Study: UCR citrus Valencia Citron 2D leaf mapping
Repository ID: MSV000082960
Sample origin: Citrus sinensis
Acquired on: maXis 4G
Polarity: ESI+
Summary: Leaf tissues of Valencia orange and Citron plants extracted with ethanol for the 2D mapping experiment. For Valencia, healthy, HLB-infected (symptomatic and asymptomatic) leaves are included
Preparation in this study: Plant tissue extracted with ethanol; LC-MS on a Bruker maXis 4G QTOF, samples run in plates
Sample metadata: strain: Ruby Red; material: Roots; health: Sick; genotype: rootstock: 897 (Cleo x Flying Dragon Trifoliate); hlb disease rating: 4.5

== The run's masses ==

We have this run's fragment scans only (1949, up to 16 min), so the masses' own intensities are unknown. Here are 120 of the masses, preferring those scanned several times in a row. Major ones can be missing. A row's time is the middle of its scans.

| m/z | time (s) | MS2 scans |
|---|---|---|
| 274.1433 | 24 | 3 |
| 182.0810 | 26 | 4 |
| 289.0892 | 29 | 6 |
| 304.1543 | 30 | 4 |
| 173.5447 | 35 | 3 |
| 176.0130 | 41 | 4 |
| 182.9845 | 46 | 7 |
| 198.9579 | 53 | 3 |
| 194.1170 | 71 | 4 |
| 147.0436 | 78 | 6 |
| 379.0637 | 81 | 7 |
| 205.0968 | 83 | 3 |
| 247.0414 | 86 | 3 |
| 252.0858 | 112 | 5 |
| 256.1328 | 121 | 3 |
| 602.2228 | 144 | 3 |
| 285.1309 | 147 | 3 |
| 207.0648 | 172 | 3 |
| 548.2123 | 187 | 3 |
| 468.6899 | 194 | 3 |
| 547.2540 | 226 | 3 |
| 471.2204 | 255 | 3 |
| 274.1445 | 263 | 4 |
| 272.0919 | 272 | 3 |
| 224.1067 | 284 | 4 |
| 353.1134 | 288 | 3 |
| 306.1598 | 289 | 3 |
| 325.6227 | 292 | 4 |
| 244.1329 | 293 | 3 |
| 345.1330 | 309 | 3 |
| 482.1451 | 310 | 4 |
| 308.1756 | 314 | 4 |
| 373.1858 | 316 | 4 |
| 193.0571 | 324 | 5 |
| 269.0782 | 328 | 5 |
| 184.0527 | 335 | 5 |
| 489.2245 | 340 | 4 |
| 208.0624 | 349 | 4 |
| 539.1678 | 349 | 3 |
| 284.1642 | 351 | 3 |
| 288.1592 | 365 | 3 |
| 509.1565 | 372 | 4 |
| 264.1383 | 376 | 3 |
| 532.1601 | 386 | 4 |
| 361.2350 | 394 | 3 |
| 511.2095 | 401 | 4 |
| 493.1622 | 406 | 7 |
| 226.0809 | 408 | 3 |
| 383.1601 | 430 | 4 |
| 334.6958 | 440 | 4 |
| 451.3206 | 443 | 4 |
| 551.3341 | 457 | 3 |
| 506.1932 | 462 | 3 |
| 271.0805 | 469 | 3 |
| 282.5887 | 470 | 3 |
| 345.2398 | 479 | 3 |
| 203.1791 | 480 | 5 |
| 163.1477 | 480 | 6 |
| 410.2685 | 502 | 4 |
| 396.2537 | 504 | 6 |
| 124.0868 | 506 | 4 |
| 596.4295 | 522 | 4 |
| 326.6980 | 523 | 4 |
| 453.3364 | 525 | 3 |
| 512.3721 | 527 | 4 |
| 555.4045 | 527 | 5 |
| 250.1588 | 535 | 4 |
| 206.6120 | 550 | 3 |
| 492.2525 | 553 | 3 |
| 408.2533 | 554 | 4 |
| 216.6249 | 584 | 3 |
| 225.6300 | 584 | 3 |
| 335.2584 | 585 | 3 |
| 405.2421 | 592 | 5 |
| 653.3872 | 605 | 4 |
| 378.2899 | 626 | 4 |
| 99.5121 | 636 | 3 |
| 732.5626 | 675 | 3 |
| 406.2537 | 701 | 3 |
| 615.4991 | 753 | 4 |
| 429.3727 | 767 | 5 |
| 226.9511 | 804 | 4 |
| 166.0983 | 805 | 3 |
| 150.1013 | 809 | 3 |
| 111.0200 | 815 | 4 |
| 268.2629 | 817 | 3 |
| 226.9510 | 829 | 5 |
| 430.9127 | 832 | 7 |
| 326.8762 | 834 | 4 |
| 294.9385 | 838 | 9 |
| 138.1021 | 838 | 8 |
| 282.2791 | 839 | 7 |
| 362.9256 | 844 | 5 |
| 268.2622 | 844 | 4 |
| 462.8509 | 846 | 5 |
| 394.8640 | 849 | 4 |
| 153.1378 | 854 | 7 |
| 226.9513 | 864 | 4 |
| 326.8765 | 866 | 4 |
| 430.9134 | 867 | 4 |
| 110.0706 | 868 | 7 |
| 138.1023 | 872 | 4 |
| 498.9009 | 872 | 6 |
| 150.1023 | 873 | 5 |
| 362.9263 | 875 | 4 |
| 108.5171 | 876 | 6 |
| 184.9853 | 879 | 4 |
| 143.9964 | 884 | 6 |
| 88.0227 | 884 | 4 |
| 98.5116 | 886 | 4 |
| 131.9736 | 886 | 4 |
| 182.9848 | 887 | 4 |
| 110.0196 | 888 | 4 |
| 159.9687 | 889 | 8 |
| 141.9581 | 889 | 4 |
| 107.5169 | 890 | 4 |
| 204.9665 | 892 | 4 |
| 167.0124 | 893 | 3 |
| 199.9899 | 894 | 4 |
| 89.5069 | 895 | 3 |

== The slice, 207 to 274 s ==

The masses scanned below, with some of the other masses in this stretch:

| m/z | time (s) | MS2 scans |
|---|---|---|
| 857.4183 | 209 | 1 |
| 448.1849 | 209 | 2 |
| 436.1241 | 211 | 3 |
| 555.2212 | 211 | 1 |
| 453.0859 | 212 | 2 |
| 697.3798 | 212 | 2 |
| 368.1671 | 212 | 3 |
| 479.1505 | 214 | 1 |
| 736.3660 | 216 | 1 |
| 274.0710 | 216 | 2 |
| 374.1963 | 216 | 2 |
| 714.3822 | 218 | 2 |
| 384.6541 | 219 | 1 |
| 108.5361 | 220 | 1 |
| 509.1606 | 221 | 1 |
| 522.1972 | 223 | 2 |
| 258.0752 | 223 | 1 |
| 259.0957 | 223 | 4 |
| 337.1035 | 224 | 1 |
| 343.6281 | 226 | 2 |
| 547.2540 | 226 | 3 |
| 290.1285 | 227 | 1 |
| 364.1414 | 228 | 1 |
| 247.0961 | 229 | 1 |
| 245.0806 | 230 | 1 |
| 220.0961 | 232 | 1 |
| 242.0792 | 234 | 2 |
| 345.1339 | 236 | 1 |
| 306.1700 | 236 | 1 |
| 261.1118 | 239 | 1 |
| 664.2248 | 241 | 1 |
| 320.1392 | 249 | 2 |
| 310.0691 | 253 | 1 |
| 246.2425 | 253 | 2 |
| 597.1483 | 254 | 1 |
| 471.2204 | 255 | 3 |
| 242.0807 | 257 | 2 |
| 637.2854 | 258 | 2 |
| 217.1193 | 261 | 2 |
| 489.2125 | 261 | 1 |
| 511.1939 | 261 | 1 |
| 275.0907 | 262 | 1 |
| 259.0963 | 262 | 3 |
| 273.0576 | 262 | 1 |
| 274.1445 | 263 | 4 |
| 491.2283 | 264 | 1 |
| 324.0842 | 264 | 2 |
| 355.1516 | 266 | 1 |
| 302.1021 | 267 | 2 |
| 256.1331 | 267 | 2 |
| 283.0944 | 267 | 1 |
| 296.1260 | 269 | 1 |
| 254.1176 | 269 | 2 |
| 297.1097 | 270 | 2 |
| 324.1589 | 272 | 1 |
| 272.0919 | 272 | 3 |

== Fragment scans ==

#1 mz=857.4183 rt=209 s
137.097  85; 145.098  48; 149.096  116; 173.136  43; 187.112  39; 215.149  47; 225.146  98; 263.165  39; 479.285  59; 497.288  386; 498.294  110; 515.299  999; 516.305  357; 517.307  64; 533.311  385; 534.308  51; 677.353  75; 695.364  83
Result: Losses from the precursor: C12H20O10 to 533.311. Likely formula C42H64O18 ([M+H]+, ion C42H65O18+). Confidence 0.84. Likely class: Steroids and steroid derivatives.

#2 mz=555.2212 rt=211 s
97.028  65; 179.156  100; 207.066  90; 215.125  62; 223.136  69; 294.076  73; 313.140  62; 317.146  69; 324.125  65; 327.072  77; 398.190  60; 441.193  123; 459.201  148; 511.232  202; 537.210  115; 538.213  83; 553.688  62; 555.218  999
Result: Losses from the precursor: H2O to 537.210, CO2 to 511.232. Best ion formula, uncertain: C28H36NaO10+. This scan alone may not settle the call. Confidence 0.72.

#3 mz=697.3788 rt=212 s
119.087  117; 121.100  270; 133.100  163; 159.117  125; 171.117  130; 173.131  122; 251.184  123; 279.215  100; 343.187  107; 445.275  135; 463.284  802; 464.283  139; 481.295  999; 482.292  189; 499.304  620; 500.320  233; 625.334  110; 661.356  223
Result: Losses from the precursor: 2 H2O to 661.356. Fragments: 661.356 C36H53O11+, 499.304 C30H43O6+, 121.100 C9H13+. Likely formula C36H56O13 ([M+H]+, ion C36H57O13+).

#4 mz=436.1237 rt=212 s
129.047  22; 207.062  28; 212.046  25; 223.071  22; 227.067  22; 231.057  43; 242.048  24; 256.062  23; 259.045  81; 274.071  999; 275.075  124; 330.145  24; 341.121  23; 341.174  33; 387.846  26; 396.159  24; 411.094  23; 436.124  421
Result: Losses from the precursor: C6H10O5 to 274.071. Likely formula C20H21NO10 ([M+H]+, ion C20H22NO10+). Confidence 0.87.

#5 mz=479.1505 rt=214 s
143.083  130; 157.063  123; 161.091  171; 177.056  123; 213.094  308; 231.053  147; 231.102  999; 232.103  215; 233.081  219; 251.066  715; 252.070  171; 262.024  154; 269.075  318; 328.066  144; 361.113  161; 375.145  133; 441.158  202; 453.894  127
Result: Best ion formula, uncertain: C23H27O11+. This scan alone may not settle the call. Some main peaks are unassigned, so the spectrum may be mixed.

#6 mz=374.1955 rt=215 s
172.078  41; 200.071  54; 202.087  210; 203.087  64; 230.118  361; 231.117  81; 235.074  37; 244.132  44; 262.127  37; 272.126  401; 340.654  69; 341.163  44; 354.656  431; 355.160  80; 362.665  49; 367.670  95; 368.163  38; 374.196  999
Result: Likely formula C21H27NO5 ([M+H]+, ion C21H28NO5+). This scan alone may not settle the call. Confidence 0.81.

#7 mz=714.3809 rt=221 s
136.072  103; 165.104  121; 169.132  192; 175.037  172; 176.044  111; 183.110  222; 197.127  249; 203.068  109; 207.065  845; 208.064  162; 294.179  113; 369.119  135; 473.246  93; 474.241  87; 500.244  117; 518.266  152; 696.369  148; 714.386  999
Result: Losses from the precursor: H2O to 696.369. Likely formula C35H51N7O9 ([M+H]+, ion C35H52N7O9+). This scan alone may not settle the call. Confidence 0.70.
Chance of each structure for C35H51N7O9 [M+H]+:
  CC(C)C1NC(=O)C2CCCN2C(=O)C(C(C)C)NC(=O)C2CCCN2C(=O)C(C(C)O)NC(=O)CNC(=O)C(Cc2ccc(O)cc2)NC1=O (in silico) 13%
  other 87%

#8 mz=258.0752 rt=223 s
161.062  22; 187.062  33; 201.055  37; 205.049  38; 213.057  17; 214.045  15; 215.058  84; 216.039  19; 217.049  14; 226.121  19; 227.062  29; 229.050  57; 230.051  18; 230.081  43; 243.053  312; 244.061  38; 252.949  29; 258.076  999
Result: Losses from the precursor: CO to 230.081. Fragment formulas: 244.061 C13H10NO4+, 230.081 C13H12NO3+, 229.050 C13H9O4+, 205.049 C11H9O4+. Likely formula C14H11NO4 ([M+H]+, ion C14H12NO4+). Confidence 0.85.

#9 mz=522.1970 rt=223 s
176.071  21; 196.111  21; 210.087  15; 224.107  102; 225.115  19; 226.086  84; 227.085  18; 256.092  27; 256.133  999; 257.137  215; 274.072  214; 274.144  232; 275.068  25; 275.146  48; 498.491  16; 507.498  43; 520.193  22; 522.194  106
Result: Peaks explained: 274.144 C16H20NO3+, 274.072 C14H12NO5+, 256.133 C16H18NO2+, 226.086 C14H12NO2+, 224.107 C15H14NO+. Likely formula C25H31NO11 ([M+H]+, ion C25H32NO11+). Confidence 0.78.
Chance of each structure for C25H31NO11 [M+H]+:
  COc1c(C=CC(C)(C)OC2OC(COC(=O)CC(=O)O)C(O)C(O)C2O)c(=O)n(C)c2ccccc12 (in silico) 14%
  other 86%

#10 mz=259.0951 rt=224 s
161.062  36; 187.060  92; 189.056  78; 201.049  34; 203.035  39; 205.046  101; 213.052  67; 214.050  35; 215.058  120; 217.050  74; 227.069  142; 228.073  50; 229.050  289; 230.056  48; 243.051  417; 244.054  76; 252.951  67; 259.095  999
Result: Losses from the precursor: CH4O to 227.069, C2H6O to 213.052. Ion formula C15H15O4+; adduct and structure open. This scan alone may not settle the call.

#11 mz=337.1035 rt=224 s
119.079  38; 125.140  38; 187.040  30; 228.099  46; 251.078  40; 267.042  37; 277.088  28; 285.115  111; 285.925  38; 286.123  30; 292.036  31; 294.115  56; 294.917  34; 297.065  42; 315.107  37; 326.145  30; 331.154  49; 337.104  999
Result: Best ion formula, uncertain: C20H17O5+. This scan alone may not settle the call.

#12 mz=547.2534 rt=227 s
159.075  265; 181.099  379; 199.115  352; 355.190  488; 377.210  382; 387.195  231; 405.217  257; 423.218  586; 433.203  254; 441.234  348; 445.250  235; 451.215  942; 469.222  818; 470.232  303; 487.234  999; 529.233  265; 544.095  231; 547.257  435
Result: Losses from the precursor: C2H4O2 to 487.234. Best ion formula, uncertain: C29H39O10+. Confidence 0.60.

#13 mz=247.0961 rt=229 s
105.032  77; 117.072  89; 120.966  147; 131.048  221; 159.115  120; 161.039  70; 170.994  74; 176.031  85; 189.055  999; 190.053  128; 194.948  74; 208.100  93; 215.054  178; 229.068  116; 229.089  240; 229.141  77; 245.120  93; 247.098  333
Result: Likely formula C14H14O4 ([M+H]+, ion C14H15O4+). Confidence 0.79.
Chance of each structure for C14H14O4 [M+H]+:
  Diallyl phthalate, C=CCOC(=O)c1ccccc1C(=O)OCC=C 16%
  7-methoxy-8-(3-oxobutyl)chromen-2-one, COc1ccc2ccc(=O)oc2c1CCC(C)=O 4%
  other 80%

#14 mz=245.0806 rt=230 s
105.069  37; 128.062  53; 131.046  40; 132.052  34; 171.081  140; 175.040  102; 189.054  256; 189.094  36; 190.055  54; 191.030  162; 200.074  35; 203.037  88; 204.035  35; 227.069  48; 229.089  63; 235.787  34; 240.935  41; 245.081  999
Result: Losses from the precursor: H2O to 227.069, C2H2O3 to 171.081. Ion formula C14H13O4+; adduct and structure open.

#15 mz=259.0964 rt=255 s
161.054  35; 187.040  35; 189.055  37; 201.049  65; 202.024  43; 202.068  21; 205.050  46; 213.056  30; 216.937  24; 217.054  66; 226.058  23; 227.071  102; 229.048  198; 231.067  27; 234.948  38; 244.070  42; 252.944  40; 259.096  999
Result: Losses from the precursor: CH4O to 227.071, C2H6O to 213.056. Assigned ions: 229.048 C13H9O4+, 227.071 C14H11O3+. Likely formula C15H14O4 ([M+H]+, ion C15H15O4+). Confidence 0.86.
Chance of each structure for C15H14O4 [M+H]+:
  Xanthoxyletin, COc1c2c(cc3oc(=O)ccc13)OC(C)(C)C=C2 24%
  5-Methoxyseselin, COc1cc2c(c3oc(=O)ccc13)C=CC(C)(C)O2 7%
  other 69%

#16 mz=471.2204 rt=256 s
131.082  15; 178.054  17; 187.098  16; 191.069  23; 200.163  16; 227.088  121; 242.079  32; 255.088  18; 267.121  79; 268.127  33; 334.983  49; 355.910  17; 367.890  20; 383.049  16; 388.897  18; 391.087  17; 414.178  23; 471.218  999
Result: Likely formula C21H36O10 ([M+Na]+, ion C21H36NaO10+). This scan alone may not settle the call. Confidence 0.92.

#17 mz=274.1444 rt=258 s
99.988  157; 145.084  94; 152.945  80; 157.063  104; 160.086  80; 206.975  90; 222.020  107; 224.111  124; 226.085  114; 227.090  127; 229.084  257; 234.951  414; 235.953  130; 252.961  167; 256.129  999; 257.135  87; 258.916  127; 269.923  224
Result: Peaks explained: 229.084 C14H13O3+, 226.085 C14H12NO2+, 157.063 C11H9O+. Best ion formula, uncertain: C16H20NO3+. Some main peaks are unassigned, so the spectrum may be mixed.

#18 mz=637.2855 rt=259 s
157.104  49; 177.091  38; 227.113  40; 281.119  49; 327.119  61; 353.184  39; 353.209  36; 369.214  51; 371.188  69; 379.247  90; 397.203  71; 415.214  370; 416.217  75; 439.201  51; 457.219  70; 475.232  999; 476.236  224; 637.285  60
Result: Losses from the precursor: C6H10O5 to 475.232. Peaks explained: 475.232 C26H35O8+, 457.219 C26H33O7+, 379.247 C22H35O5+. Likely formula C32H44O13 ([M+H]+, ion C32H45O13+). Confidence 0.89.

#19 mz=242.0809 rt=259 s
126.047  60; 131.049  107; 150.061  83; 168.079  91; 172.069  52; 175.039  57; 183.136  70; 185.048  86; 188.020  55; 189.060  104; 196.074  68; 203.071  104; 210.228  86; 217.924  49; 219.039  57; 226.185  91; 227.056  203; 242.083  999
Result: Losses from the precursor: CH2O2 to 196.074, C2H2O3 to 168.079. Best ion formula, uncertain: C14H12NO3+. Confidence 0.73.

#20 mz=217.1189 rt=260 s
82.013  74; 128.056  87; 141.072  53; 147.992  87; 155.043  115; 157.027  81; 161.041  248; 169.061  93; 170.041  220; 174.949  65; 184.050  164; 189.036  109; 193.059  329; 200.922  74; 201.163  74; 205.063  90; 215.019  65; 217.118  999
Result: Ion formula C12H18NaO2+; adduct and structure open. Another ion of the same compound would help confirm this. Some main peaks are unassigned, so the spectrum may be mixed.

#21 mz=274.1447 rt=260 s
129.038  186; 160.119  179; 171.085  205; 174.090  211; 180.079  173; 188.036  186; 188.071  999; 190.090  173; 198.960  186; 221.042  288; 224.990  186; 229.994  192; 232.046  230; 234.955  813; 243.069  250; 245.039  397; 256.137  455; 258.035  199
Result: Ion formula C16H20NO3+; adduct and structure open. This scan alone may not settle the call. Some main peaks are unassigned, so the spectrum may be mixed.

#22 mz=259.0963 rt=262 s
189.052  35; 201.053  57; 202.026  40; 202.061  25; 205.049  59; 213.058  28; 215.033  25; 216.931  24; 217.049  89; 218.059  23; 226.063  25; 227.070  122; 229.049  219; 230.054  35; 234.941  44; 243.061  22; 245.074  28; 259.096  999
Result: Losses from the precursor: CH4O to 227.070, C3H6 to 217.049. Fragment formulas: 229.049 C13H9O4+, 227.070 C14H11O3+, 217.049 C12H9O4+, 205.049 C11H9O4+. Likely formula C15H14O4 ([M+H]+, ion C15H15O4+). Confidence 0.87.
Chance of each structure for C15H14O4 [M+H]+:
  Xanthoxyletin, COc1c2c(cc3oc(=O)ccc13)OC(C)(C)C=C2 24%
  5-Methoxyseselin, COc1cc2c(c3oc(=O)ccc13)C=CC(C)(C)O2 7%
  other 69%

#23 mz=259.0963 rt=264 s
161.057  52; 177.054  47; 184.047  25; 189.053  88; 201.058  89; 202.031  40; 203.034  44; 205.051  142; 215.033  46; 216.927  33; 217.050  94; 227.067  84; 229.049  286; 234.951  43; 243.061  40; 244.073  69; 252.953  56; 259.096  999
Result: Losses from the precursor: C3H6 to 217.050, C4H8 to 203.034. Tentatively Xanthoxyletin, COc1c2c(cc3oc(=O)ccc13)OC(C)(C)C=C2 or a related isomer (C15H14O4, [M+H]+). This scan alone may not settle the call. Confidence 0.64.
Chance of each structure for C15H14O4 [M+H]+:
  Xanthoxyletin, COc1c2c(cc3oc(=O)ccc13)OC(C)(C)C=C2 19%
  4-methoxy-8,8-dimethylpyrano[2,3-f]chromen-2-one, COc1cc(=O)oc2c3c(ccc12)OC(C)(C)C=C3 11%
  5-Methoxyseselin, COc1cc2c(c3oc(=O)ccc13)C=CC(C)(C)O2 5%
  Alloxanthoxyletin, COc1cc2oc(=O)ccc2c2c1C=CC(C)(C)O2 5%
  other 60%

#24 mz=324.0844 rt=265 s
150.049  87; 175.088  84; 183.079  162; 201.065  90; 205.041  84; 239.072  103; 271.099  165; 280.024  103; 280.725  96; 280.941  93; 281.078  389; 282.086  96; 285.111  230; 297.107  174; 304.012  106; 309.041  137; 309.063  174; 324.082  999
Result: Losses from the precursor: HNCO to 281.078. Ion formula C16H15NNaO5+; adduct and structure open. Another ion of the same compound would help confirm this.

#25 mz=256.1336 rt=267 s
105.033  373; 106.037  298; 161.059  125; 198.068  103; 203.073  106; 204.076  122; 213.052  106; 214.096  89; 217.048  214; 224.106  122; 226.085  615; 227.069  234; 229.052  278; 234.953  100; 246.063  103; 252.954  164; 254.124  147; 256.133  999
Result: Losses from the precursor: CH4O to 224.106. Assigned ions: 226.085 C14H12NO2+, 105.033 C7H5O+. Best ion formula, uncertain: C16H18NO2+.

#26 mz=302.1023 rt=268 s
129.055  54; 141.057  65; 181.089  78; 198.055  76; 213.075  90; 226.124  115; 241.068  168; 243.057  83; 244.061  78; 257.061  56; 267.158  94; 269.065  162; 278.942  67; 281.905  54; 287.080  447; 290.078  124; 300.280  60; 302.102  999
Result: Assigned ions: 244.061 C13H10NO4+, 213.075 C10H13O5+. Ion formula C16H16NO5+; adduct and structure open.

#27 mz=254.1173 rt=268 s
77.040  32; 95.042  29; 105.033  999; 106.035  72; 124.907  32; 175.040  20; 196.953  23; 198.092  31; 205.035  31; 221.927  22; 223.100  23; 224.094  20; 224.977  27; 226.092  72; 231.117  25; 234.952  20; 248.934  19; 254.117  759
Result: Best ion formula, uncertain: C16H16NO2+. This scan alone may not settle the call. Confidence 0.81.

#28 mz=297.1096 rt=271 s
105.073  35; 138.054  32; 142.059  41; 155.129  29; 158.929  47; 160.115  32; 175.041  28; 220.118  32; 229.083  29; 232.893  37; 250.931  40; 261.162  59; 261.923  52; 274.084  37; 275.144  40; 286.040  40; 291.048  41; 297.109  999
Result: Ion formula C16H18NaO4+; adduct and structure open. Another ion of the same compound would help confirm this.

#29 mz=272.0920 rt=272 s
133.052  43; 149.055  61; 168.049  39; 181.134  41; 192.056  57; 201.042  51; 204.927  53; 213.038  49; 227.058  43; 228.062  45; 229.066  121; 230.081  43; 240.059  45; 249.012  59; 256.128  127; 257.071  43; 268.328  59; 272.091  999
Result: Losses from the precursor: C2H2O to 230.081. Best ion formula, uncertain: C15H14NO4+. This scan alone may not settle the call.

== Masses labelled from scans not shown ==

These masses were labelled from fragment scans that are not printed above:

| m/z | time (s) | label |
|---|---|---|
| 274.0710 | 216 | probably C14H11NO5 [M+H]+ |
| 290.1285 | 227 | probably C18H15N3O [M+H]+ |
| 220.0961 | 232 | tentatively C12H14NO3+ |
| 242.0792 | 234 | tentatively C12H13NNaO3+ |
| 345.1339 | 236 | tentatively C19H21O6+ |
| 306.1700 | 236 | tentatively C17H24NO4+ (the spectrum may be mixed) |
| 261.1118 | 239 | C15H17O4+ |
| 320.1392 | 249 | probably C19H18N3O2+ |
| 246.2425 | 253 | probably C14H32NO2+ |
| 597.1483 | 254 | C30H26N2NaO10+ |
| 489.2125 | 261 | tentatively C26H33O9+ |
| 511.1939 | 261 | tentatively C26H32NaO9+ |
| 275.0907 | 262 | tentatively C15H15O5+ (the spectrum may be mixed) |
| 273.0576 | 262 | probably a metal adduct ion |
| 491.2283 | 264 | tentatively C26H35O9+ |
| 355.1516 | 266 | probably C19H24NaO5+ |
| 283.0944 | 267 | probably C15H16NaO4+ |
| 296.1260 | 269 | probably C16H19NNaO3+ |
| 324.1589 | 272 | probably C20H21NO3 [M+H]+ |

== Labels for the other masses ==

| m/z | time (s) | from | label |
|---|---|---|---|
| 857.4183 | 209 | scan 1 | probably C42H64O18 [M+H]+ |
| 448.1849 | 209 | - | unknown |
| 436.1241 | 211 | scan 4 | probably C20H21NO10 [M+H]+ |
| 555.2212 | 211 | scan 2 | tentatively C28H36NaO10+ |
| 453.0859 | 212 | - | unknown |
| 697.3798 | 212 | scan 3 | probably C36H56O13 [M+H]+ |
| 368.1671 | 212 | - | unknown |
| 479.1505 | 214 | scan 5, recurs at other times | tentatively C23H27O11+ (the spectrum may be mixed) (perhaps background, or a peak's tail) |
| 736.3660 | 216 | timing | probably [M+Na]+ of the molecule that gives 714.3822 (C35H51N7O9) |
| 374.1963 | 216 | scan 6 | probably C21H27NO5 [M+H]+ |
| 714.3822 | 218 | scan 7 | probably C35H51N7O9 [M+H]+ |
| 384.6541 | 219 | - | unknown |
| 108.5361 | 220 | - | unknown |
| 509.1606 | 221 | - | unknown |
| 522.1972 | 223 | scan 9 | probably C25H31NO11 [M+H]+ |
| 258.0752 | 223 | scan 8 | probably C14H11NO4 [M+H]+ |
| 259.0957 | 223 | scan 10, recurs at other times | probably C15H15O4+ (perhaps background, or a peak's tail) |
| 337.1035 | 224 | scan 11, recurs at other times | tentatively C20H17O5+ (perhaps background, or a peak's tail) |
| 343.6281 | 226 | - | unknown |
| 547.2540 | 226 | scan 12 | tentatively C29H39O10+ |
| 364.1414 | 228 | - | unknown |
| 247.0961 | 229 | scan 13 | probably C14H14O4 [M+H]+ |
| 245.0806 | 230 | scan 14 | probably C14H13O4+ |
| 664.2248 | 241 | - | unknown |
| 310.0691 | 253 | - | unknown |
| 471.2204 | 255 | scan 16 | probably C21H36O10 [M+Na]+ |
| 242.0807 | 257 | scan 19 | tentatively C14H12NO3+ |
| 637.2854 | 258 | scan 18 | probably C32H44O13 [M+H]+ |
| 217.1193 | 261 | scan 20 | probably C12H18NaO2+ (the spectrum may be mixed) |
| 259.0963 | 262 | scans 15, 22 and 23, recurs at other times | tentatively Xanthoxyletin or an isomer, C15H14O4 [M+H]+ (perhaps background, or a peak's tail) |
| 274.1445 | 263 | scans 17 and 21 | tentatively C16H20NO3+ (the spectrum may be mixed) |
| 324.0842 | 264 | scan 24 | probably C16H15NNaO5+ |
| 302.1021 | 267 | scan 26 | probably C16H16NO5+ |
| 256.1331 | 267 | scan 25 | tentatively C16H18NO2+ |
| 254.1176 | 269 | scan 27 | tentatively C16H16NO2+ |
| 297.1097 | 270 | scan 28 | probably C16H18NaO4+ |
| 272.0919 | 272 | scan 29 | tentatively C15H14NO4+ |

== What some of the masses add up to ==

- At 218 s, 2 masses probably come from one molecule, C35H51N7O9: 714.3822 [M+H]+ and 736.3660 [M+Na]+.